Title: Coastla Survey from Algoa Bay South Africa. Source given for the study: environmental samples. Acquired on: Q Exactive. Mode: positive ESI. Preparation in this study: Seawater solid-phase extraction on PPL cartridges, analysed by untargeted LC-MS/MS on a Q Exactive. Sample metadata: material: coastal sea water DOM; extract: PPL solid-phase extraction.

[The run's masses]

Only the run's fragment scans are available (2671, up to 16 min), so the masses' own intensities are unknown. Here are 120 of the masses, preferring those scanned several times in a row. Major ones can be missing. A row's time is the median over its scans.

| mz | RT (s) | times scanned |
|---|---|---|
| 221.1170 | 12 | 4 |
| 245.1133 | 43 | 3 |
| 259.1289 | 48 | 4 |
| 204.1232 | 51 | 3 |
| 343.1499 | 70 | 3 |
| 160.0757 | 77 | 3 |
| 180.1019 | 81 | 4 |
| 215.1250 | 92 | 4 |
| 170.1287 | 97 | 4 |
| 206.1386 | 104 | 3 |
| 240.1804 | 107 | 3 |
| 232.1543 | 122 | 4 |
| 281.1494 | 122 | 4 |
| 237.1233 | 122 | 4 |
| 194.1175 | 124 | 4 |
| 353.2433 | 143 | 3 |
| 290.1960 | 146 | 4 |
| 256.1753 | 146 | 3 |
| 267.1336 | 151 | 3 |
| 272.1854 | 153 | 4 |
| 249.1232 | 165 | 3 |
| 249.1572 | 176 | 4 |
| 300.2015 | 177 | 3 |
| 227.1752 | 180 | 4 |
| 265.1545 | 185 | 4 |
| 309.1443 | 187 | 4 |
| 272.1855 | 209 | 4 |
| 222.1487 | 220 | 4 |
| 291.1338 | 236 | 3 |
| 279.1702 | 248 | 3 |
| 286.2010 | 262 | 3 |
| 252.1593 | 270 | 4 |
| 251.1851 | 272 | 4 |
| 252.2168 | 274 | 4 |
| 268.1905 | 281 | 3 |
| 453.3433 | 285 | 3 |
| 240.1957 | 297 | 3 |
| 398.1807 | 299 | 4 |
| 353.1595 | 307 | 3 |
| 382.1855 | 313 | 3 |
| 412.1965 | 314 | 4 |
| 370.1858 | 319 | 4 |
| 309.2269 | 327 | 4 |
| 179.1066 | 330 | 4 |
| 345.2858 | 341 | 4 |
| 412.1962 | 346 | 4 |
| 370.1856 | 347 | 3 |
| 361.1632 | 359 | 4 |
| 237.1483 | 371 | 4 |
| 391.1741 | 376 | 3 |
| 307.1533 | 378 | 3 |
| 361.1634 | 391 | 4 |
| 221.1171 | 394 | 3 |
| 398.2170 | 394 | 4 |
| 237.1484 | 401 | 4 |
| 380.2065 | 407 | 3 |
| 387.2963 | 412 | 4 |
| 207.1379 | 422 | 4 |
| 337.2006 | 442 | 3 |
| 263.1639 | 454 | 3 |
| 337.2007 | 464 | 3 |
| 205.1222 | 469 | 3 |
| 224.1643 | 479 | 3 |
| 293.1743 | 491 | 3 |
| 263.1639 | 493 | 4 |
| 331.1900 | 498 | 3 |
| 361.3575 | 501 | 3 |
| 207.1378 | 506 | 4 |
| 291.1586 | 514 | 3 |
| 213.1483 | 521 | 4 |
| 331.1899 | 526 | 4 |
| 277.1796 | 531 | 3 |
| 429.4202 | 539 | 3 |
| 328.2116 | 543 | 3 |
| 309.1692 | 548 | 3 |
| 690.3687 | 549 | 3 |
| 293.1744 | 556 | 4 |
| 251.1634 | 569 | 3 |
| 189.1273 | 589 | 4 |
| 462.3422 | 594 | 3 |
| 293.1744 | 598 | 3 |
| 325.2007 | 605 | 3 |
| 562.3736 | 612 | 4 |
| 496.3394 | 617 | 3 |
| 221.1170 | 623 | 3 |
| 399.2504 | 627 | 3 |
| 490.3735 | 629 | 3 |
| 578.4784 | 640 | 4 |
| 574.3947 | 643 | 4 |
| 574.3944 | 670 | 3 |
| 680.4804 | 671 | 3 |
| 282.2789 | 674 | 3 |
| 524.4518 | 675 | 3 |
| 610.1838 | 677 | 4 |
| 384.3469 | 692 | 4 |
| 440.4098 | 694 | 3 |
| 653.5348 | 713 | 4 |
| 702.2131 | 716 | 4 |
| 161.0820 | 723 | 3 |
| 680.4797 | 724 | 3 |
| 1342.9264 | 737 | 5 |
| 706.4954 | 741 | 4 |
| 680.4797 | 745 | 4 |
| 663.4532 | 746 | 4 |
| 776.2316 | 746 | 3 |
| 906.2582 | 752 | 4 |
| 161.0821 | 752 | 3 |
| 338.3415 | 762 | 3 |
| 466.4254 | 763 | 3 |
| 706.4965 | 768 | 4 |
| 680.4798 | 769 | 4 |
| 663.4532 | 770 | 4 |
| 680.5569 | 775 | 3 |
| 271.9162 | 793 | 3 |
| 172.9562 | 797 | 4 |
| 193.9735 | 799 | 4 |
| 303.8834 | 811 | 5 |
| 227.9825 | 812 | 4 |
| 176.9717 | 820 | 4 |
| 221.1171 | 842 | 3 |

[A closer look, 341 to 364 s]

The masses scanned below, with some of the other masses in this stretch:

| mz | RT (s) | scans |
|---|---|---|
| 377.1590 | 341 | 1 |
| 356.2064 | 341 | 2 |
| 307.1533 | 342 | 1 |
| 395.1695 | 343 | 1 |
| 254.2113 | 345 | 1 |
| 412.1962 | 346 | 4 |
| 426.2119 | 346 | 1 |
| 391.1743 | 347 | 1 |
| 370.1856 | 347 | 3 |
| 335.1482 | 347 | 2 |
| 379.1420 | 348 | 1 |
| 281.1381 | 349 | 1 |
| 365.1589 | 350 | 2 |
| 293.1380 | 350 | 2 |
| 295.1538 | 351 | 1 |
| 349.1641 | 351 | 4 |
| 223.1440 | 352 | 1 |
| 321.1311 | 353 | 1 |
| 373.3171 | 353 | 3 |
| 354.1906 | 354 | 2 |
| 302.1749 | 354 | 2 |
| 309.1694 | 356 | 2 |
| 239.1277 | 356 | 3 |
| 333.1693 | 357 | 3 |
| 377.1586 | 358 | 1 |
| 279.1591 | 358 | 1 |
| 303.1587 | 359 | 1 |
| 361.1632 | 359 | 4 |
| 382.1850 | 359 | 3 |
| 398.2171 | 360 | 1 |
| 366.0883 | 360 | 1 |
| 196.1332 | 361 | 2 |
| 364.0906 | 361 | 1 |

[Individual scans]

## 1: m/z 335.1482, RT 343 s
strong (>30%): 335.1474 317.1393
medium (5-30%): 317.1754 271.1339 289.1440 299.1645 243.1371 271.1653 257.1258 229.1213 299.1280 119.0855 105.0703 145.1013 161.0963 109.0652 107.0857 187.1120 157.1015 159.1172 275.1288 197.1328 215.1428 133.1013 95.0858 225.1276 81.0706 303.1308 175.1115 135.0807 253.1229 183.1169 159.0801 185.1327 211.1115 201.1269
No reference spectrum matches. No formula scored well. Neutral losses: H2O to 317.1393, 2 H2O to 299.1280, CH2O2 to 289.1440, CH2O2 + H2O to 271.1339. Low-mass fragments fit 159.1172 C12H15+, 157.1015 C12H13+, 135.0807 C9H11O+, 119.0855 C9H11+, 109.0652 C7H9O+, 107.0857 C8H11+, 105.0703 C8H9+, 95.0858 C7H11+, 81.0706 C6H9+.

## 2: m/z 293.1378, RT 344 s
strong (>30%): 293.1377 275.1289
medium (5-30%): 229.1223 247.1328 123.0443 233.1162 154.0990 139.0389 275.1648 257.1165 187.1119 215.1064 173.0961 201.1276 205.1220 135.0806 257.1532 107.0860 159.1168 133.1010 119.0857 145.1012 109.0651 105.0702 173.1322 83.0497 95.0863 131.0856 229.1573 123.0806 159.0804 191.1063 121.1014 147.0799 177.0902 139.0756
Ion formula C16H21O5+; adduct and structure open. Estimated probability 1.00.
Fragment ions: 83.0497: C5H7O+; 95.0863: C7H11+; 105.0702: C8H9+; 107.0860: C8H11+; 109.0651: C7H9O+; 119.0857: C9H11+; 123.0443: C7H7O2+; 123.0806: C8H11O+; 131.0856: C10H11+; 135.0806: C9H11O+; 139.0389: C7H7O3+; 139.0756: C8H11O2+; 147.0799: C10H11O+; 159.0804: C11H11O+; 159.1168: C12H15+; 173.0961: C12H13O+; 173.1322: C13H17+; 187.1119: C13H15O+; 191.1063: C12H15O2+; 201.1276: C14H17O+; 205.1220: C13H17O2+; 215.1064: C14H15O2+; 229.1223: C15H17O2+; 247.1328: C15H19O3+; 275.1289: C16H19O4+; 293.1377: precursor

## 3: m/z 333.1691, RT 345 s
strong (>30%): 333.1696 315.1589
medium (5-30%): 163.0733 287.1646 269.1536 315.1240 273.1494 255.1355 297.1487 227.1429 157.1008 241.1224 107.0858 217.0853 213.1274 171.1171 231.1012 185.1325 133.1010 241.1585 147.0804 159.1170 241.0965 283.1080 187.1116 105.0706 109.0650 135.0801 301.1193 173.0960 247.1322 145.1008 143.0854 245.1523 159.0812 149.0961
Ion formula C19H25O5+; adduct and structure open. Estimated probability 1.00.
Fragment ions: 105.0706: C8H9+; 107.0858: C8H11+; 109.0650: C7H9O+; 135.0801: C9H11O+; 143.0854: C11H11+; 147.0804: C10H11O+; 149.0961: C10H13O+; 157.1008: C12H13+; 159.0812: C11H11O+; 159.1170: C12H15+; 171.1171: C13H15+; 173.0960: C12H13O+; 185.1325: C14H17+; 187.1116: C13H15O+; 213.1274: C15H17O+; 227.1429: C16H19O+; 231.1012: C14H15O3+; 241.1224: C16H17O2+; 241.1585: C17H21O+; 269.1536: C18H21O2+; 273.1494: C17H21O3+; 287.1646: C18H23O3+; 297.1487: C19H21O3+; 315.1589: C19H23O4+; 333.1696: precursor

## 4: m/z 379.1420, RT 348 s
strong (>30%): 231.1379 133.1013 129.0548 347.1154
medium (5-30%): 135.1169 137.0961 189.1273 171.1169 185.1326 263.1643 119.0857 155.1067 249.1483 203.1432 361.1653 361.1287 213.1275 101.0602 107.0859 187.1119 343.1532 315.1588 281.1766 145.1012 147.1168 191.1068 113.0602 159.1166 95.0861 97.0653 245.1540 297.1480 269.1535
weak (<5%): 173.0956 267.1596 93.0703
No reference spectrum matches. Formula candidates: C19H24ClN2O4+, score 0.41. Low-mass fragments fit 171.1169 C13H15+, 155.1067 C9H15O2+, 147.1168 C11H15+, 137.0961 C9H13O+, 135.1169 C10H15+, 129.0548 C6H9O3+, 119.0857 C9H11+, 113.0602 C6H9O2+, 107.0859 C8H11+, 101.0602 C5H9O2+, 97.0653 C6H9O+, 95.0861 C7H11+.

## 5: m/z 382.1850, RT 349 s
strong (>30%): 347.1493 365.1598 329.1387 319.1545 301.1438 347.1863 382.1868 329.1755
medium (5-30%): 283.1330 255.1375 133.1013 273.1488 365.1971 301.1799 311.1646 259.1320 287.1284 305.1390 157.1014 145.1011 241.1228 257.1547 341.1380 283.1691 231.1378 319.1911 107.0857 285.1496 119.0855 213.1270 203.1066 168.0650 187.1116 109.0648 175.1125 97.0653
C19H28NO7+; most likely C19H24O7 as [M+NH4]+. No structure assigned. Estimated probability 0.98.
Fragment ions: 97.0653: C6H9O+; 107.0857: C8H11+; 109.0648: C7H9O+; 119.0855: C9H11+; 157.1014: C12H13+; 168.0650: C8H10NO3+; 175.1125: C12H15O+; 187.1116: C13H15O+; 203.1066: C13H15O2+; 213.1270: C15H17O+; 231.1378: C15H19O2+; 241.1228: C16H17O2+; 257.1547: C17H21O2+; 273.1488: C17H21O3+; 283.1330: C18H19O3+; 285.1496: C18H21O3+; 287.1284: C17H19O4+; 301.1438: C18H21O4+; 305.1390: C17H21O5+; 319.1545: C18H23O5+; 329.1387: C19H21O5+; 347.1493: C19H23O6+; 365.1598: C19H25O7+; 382.1868: precursor

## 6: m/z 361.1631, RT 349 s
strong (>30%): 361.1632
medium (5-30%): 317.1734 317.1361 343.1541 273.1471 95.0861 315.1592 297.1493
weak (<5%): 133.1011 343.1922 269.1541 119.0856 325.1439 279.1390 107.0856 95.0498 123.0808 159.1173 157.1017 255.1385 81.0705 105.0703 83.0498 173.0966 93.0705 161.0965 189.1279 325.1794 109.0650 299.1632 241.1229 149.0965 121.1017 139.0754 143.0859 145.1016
Best ion formula, uncertain: C18H26NaO6+. Estimated probability 0.76.
Fragment ions: 81.0705: C6H9+; 83.0498: C5H7O+; 93.0705: C7H9+; 95.0498: C6H7O+; 95.0861: C7H11+; 105.0703: C8H9+; 107.0856: C8H11+; 109.0650: C7H9O+; 119.0856: C9H11+; 123.0808: C8H11O+; 139.0754: C8H11O2+; 143.0859: C11H11+; 149.0965: C10H13O+; 157.1017: C12H13+; 159.1173: C12H15+; 161.0965: C11H13O+; 173.0966: C12H13O+; 189.1279: C13H17O+; 241.1229: C16H17O2+; 255.1385: C17H19O2+; 269.1541: C18H21O2+; 273.1471: C15H22NaO3+; 299.1632: C17H24NaO3+; 317.1361: C16H22NaO5+; 317.1734: C17H26NaO4+; 361.1632: precursor

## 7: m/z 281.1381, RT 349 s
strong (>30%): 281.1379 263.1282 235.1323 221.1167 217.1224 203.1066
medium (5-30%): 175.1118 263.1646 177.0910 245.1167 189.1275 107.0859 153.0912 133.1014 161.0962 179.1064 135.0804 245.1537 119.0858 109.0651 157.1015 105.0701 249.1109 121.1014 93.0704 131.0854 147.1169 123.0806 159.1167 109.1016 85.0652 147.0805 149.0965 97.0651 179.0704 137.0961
Ion formula C15H21O5+; adduct and structure open. Estimated probability 1.00.
Fragment ions: 85.0652: C5H9O+; 93.0704: C7H9+; 97.0651: C6H9O+; 105.0701: C8H9+; 107.0859: C8H11+; 109.0651: C7H9O+; 109.1016: C8H13+; 119.0858: C9H11+; 123.0806: C8H11O+; 131.0854: C10H11+; 135.0804: C9H11O+; 137.0961: C9H13O+; 147.0805: C10H11O+; 147.1169: C11H15+; 149.0965: C10H13O+; 153.0912: C9H13O2+; 157.1015: C12H13+; 159.1167: C12H15+; 161.0962: C11H13O+; 175.1118: C12H15O+; 177.0910: C11H13O2+; 179.0704: C10H11O3+; 179.1064: C11H15O2+; 189.1275: C13H17O+; 203.1066: C13H15O2+; 217.1224: C14H17O2+; 263.1282: C15H19O4+; 281.1379: precursor

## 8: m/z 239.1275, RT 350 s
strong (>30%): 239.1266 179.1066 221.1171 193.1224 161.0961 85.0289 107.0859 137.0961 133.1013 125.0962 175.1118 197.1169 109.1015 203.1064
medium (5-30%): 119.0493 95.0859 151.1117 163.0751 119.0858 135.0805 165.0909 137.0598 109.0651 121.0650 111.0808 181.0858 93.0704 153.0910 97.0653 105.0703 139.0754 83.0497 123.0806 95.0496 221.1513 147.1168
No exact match. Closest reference: artemisinin, CC1CCC2C(C)C(=O)OC3OC4(C)CCC1C32OO4 ([M+H-H2O]+ 265.1434), shifted by -26.0157 (-C2H2). That gives C13H19O4+. The link is tentative.
Fragment ions: 83.0497: C5H7O+; 93.0704: C7H9+; 95.0496: C6H7O+; 95.0859: C7H11+; 97.0653: C6H9O+; 105.0703: C8H9+; 107.0859: C8H11+; 109.0651: C7H9O+; 119.0858: C9H11+; 121.0650: C8H9O+; 123.0806: C8H11O+; 135.0805: C9H11O+; 137.0961: C9H13O+; 139.0754: C8H11O2+; 147.1168: C11H15+; 151.1117: C10H15O+; 153.0910: C9H13O2+; 161.0961: C11H13O+; 163.0751: C10H11O2+; 165.0909: C10H13O2+; 175.1118: C12H15O+; 179.1066: C11H15O2+; 181.0858: C10H13O3+; 193.1224: C12H17O2+; 203.1064: C13H15O2+; 221.1171: C13H17O3+; 239.1266: precursor

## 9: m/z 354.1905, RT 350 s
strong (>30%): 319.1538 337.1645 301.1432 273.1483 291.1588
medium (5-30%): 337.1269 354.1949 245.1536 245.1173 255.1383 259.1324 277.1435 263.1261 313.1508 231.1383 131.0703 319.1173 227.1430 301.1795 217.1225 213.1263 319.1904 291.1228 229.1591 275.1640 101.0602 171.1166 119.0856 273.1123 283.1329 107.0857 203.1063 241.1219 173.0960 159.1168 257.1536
Ion formula C18H28NO6+; adduct and structure open. Estimated probability 1.00.
Fragment ions: 101.0602: C5H9O2+; 107.0857: C8H11+; 119.0856: C9H11+; 131.0703: C6H11O3+; 159.1168: C12H15+; 171.1166: C13H15+; 173.0960: C12H13O+; 203.1063: C13H15O2+; 217.1225: C14H17O2+; 227.1430: C16H19O+; 229.1591: C16H21O+; 231.1383: C15H19O2+; 245.1173: C15H17O3+; 245.1536: C16H21O2+; 255.1383: C17H19O2+; 257.1536: C17H21O2+; 273.1123: C16H17O4+; 273.1483: C17H21O3+; 275.1640: C17H23O3+; 277.1435: C16H21O4+; 283.1329: C18H19O3+; 291.1228: C16H19O5+; 291.1588: C17H23O4+; 301.1432: C18H21O4+; 319.1538: C18H23O5+; 337.1645: C18H25O6+; 354.1949: precursor

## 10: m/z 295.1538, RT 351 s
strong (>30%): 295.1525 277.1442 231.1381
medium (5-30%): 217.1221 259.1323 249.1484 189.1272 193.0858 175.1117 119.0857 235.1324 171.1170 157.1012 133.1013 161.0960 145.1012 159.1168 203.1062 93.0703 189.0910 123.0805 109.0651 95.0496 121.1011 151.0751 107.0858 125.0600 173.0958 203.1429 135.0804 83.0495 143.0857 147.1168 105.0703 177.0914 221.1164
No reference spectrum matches. No formula scored well. Neutral losses: H2O to 277.1442, 2 H2O to 259.1323, CH2O2 to 249.1484, CH2O2 + H2O to 231.1381. Low-mass fragments fit 171.1170 C13H15+, 161.0960 C11H13O+, 159.1168 C12H15+, 157.1012 C12H13+, 147.1168 C11H15+, 143.0857 C11H11+, 135.0804 C9H11O+, 125.0600 C7H9O2+, 123.0805 C8H11O+, 119.0857 C9H11+, 109.0651 C7H9O+, 107.0858 C8H11+, 105.0703 C8H9+, 95.0496 C6H7O+, 93.0703 C7H9+, 83.0495 C5H7O+.

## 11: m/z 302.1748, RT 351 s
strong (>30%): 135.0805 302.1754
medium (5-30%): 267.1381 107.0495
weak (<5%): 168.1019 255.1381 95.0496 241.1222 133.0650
Ion formula C18H24NO3+; adduct and structure open. Estimated probability 1.00. Class: Benzene and substituted derivatives.
Fragment ions: 107.0495: C7H7O+; 135.0805: C9H11O+; 267.1381: C18H19O2+; 302.1754: precursor

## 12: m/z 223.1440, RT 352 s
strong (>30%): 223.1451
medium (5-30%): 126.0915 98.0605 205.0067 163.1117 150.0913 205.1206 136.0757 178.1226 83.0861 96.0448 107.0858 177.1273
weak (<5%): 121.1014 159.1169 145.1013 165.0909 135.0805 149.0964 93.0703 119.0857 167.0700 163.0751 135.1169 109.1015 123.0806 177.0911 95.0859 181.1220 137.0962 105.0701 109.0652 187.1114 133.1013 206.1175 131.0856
Ion formula C12H19N2O2+; adduct and structure open. A better scan would help confirm this. Estimated probability 0.96.
Fragment ions: 83.0861: C6H11+; 93.0703: C7H9+; 95.0859: C7H11+; 96.0448: C5H6NO+; 98.0605: C5H8NO+; 105.0701: C8H9+; 107.0858: C8H11+; 109.0652: C7H9O+; 109.1015: C8H13+; 119.0857: C9H11+; 123.0806: C8H11O+; 126.0915: C7H12NO+; 131.0856: C10H11+; 135.0805: C9H11O+; 135.1169: C10H15+; 136.0757: C8H10NO+; 137.0962: C9H13O+; 149.0964: C10H13O+; 150.0913: C9H12NO+; 163.0751: C10H11O2+; 163.1117: C11H15O+; 165.0909: C10H13O2+; 177.0911: C11H13O2+; 178.1226: C11H16NO+; 181.1220: C11H17O2+; 206.1175: C12H16NO2+; 223.1451: precursor

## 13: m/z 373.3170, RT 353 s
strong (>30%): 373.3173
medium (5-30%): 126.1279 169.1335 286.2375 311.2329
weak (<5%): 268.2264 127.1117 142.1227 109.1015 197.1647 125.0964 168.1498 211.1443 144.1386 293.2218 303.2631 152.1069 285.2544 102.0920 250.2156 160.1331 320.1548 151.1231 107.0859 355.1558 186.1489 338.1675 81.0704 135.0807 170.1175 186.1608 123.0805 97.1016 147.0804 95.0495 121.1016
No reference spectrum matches. Formula candidates: C19H41N4O3+, score 0.82. If right, neutral C19H40N4O3, [M+H]+. Assuming C19H41N4O3+: peaks explained: 286.2375 C16H32NO3+, 285.2544 C16H33N2O2+, 197.1647 C11H21N2O+, 186.1608 C9H20N3O+, 186.1489 C10H20NO2+, 170.1175 C9H16NO2+, 169.1335 C9H17N2O+, 168.1498 C9H18N3+, 160.1331 C8H18NO2+, 152.1069 C9H14NO+, 151.1231 C9H15N2+, 147.0804 C10H11O+, 144.1386 C8H18NO+, 142.1227 C8H16NO+, 135.0807 C9H11O+, 127.1117 C8H15O+, 126.1279 C8H16N+, 125.0964 C8H13O+, 123.0805 C8H11O+, 109.1015 C8H13+, 107.0859 C8H11+, 102.0920 C5H12NO+, 97.1016 C7H13+, 81.0704 C6H9+.

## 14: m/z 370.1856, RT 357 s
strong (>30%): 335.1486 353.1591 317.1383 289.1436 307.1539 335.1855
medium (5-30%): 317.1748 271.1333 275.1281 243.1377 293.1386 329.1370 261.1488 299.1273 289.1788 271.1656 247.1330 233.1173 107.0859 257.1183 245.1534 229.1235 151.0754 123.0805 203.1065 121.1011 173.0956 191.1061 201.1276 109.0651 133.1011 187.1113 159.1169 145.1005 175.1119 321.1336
C18H28NO7+; most likely C18H24O7 as [M+NH4]+. No structure assigned. Estimated probability 0.95.
Fragment ions: 107.0859: C8H11+; 109.0651: C7H9O+; 123.0805: C8H11O+; 151.0754: C9H11O2+; 159.1169: C12H15+; 173.0956: C12H13O+; 175.1119: C12H15O+; 187.1113: C13H15O+; 191.1061: C12H15O2+; 201.1276: C14H17O+; 203.1065: C13H15O2+; 229.1235: C15H17O2+; 233.1173: C14H17O3+; 243.1377: C16H19O2+; 245.1534: C16H21O2+; 247.1330: C15H19O3+; 257.1183: C16H17O3+; 261.1488: C16H21O3+; 271.1333: C17H19O3+; 275.1281: C16H19O4+; 289.1436: C17H21O4+; 293.1386: C16H21O5+; 307.1539: C17H23O5+; 317.1383: C18H21O5+; 321.1336: C17H21O6+; 335.1486: C18H23O6+; 353.1591: C18H25O7+

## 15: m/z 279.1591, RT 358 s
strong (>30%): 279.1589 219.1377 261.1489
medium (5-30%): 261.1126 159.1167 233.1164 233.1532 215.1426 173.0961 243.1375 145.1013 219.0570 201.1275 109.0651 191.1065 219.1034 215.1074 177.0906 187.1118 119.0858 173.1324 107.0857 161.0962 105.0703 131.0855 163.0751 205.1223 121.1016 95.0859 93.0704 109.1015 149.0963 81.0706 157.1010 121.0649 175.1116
C16H23O4+; most likely C16H22O4 as [M+H]+. No structure assigned. Estimated probability 0.87.
Fragment ions: 81.0706: C6H9+; 93.0704: C7H9+; 95.0859: C7H11+; 105.0703: C8H9+; 107.0857: C8H11+; 109.0651: C7H9O+; 109.1015: C8H13+; 119.0858: C9H11+; 121.0649: C8H9O+; 131.0855: C10H11+; 149.0963: C10H13O+; 157.1010: C12H13+; 159.1167: C12H15+; 161.0962: C11H13O+; 163.0751: C10H11O2+; 173.0961: C12H13O+; 173.1324: C13H17+; 175.1116: C12H15O+; 177.0906: C11H13O2+; 187.1118: C13H15O+; 191.1065: C12H15O2+; 201.1275: C14H17O+; 205.1223: C13H17O2+; 215.1074: C14H15O2+; 215.1426: C15H19O+; 219.1377: C14H19O2+; 233.1532: C15H21O2+; 261.1489: C16H21O3+; 279.1589: precursor

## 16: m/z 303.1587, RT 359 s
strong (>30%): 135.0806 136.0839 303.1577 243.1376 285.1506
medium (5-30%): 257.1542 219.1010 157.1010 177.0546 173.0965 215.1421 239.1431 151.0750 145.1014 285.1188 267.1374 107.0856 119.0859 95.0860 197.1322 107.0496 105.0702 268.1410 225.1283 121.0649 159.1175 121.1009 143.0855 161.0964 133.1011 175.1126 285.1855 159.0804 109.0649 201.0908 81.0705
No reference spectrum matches. No formula scored well. Neutral losses: CH2O2 to 257.1542, C2H4O2 to 243.1376, CH2O2 + H2O to 239.1431, C6H10O4 to 157.1010. Low-mass fragments fit 159.1175 C12H15+, 159.0804 C11H11O+, 143.0855 C11H11+, 135.0806 C9H11O+, 121.0649 C8H9O+, 119.0859 C9H11+, 109.0649 C7H9O+, 107.0856 C8H11+, 107.0496 C7H7O+, 105.0702 C8H9+, 95.0860 C7H11+, 81.0705 C6H9+.

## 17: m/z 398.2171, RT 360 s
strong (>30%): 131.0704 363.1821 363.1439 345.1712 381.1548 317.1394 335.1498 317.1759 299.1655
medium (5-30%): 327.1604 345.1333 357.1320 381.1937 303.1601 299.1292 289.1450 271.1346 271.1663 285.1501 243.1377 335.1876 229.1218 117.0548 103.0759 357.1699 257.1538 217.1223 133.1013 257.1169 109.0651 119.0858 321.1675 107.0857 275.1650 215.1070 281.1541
C20H32NO7+; most likely C20H28O7 as [M+NH4]+. No structure assigned. Estimated probability 0.98.
Fragment ions: 103.0759: C5H11O2+; 107.0857: C8H11+; 109.0651: C7H9O+; 117.0548: C5H9O3+; 119.0858: C9H11+; 131.0704: C6H11O3+; 215.1070: C14H15O2+; 217.1223: C14H17O2+; 257.1538: C17H21O2+; 275.1650: C17H23O3+; 281.1541: C19H21O2+; 285.1501: C18H21O3+; 289.1450: C17H21O4+; 299.1292: C18H19O4+; 299.1655: C19H23O3+; 303.1601: C18H23O4+; 317.1394: C18H21O5+; 317.1759: C19H25O4+; 327.1604: C20H23O4+; 335.1498: C18H23O6+; 345.1712: C20H25O5+; 363.1821: C20H27O6+

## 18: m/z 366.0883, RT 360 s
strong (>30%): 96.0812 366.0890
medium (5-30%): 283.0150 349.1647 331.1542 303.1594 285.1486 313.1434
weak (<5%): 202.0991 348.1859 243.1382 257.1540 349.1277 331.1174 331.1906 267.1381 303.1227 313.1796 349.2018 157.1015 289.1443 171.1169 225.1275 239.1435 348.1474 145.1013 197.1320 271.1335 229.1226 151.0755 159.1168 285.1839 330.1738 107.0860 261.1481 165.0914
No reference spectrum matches. No formula scored well. Low-mass fragments fit 96.0812 C6H10N+.

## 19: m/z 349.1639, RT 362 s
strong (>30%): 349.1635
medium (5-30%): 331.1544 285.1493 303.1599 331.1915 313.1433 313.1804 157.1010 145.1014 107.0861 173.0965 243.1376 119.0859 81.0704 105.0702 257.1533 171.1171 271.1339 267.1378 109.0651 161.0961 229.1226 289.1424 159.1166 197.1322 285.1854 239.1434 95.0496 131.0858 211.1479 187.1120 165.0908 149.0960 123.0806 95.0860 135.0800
Ion formula C19H25O6+; adduct and structure open. Estimated probability 1.00.
Fragment ions: 81.0704: C6H9+; 95.0496: C6H7O+; 95.0860: C7H11+; 105.0702: C8H9+; 107.0861: C8H11+; 109.0651: C7H9O+; 119.0859: C9H11+; 123.0806: C8H11O+; 131.0858: C10H11+; 135.0800: C9H11O+; 149.0960: C10H13O+; 157.1010: C12H13+; 159.1166: C12H15+; 161.0961: C11H13O+; 165.0908: C10H13O2+; 171.1171: C13H15+; 173.0965: C12H13O+; 187.1120: C13H15O+; 197.1322: C15H17+; 211.1479: C16H19+; 229.1226: C15H17O2+; 239.1434: C17H19O+; 243.1376: C16H19O2+; 257.1533: C17H21O2+; 267.1378: C18H19O2+; 271.1339: C17H19O3+; 285.1493: C18H21O3+; 303.1599: C18H23O4+; 313.1433: C19H21O4+; 331.1544: C19H23O5+; 349.1635: precursor

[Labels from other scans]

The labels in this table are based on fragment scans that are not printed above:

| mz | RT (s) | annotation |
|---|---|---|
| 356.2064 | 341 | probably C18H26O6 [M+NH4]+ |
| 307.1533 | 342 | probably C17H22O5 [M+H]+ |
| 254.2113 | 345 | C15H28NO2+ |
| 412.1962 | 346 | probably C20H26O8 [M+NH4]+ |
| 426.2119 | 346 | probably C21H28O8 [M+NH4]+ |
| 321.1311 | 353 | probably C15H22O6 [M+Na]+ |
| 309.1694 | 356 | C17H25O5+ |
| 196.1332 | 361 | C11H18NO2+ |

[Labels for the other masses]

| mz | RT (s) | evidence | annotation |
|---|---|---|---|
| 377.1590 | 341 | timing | probably [M+H-H2O]+ of the molecule that gives 412.1962 (C20H26O8) |
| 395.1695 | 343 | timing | probably [M+H]+ of the molecule that gives 412.1962 (C20H26O8) |
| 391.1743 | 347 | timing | probably [M+H-H2O]+ of the molecule that gives 426.2119 (C21H28O8) |
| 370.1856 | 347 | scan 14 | probably C18H24O7 [M+NH4]+ |
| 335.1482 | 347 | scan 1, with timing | probably [M+H-H2O]+ of the molecule that gives 370.1856 (C18H24O7) |
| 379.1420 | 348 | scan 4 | unknown |
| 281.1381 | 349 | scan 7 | C15H21O5+ |
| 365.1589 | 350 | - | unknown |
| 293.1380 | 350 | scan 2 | C16H21O5+ |
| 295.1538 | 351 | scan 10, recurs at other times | unknown (perhaps background, or a peak's tail) |
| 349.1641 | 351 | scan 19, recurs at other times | C19H25O6+ (perhaps background, or a peak's tail) |
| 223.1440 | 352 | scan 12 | probably C12H19N2O2+ |
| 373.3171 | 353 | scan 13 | unknown |
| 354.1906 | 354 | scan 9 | C18H28NO6+ |
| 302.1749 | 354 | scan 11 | C18H24NO3+ |
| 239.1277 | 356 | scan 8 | C13H19O4+ |
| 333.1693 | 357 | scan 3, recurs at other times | C19H25O5+ (perhaps background, or a peak's tail) |
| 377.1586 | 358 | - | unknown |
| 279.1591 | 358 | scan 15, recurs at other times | probably C16H22O4 [M+H]+ (perhaps background, or a peak's tail) |
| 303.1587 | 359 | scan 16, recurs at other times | unknown (perhaps background, or a peak's tail) |
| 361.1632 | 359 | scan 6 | tentatively C18H26NaO6+ |
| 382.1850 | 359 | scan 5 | probably C19H24O7 [M+NH4]+ |
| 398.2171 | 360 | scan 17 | probably C20H28O7 [M+NH4]+ |
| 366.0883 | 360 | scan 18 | unknown |
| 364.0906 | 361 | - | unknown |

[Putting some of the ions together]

- At 346 s, 3 masses probably come from one molecule, C20H26O8: 412.1962 [M+NH4]+, 395.1695 [M+H]+ and 377.1590 [M+H-H2O]+.
- At 346 s, 2 masses probably come from one molecule, C21H28O8: 426.2119 [M+NH4]+ and 391.1743 [M+H-H2O]+.
- At 347 s, 2 masses probably come from one molecule, C18H24O7: 370.1856 [M+NH4]+ and 335.1482 [M+H-H2O]+.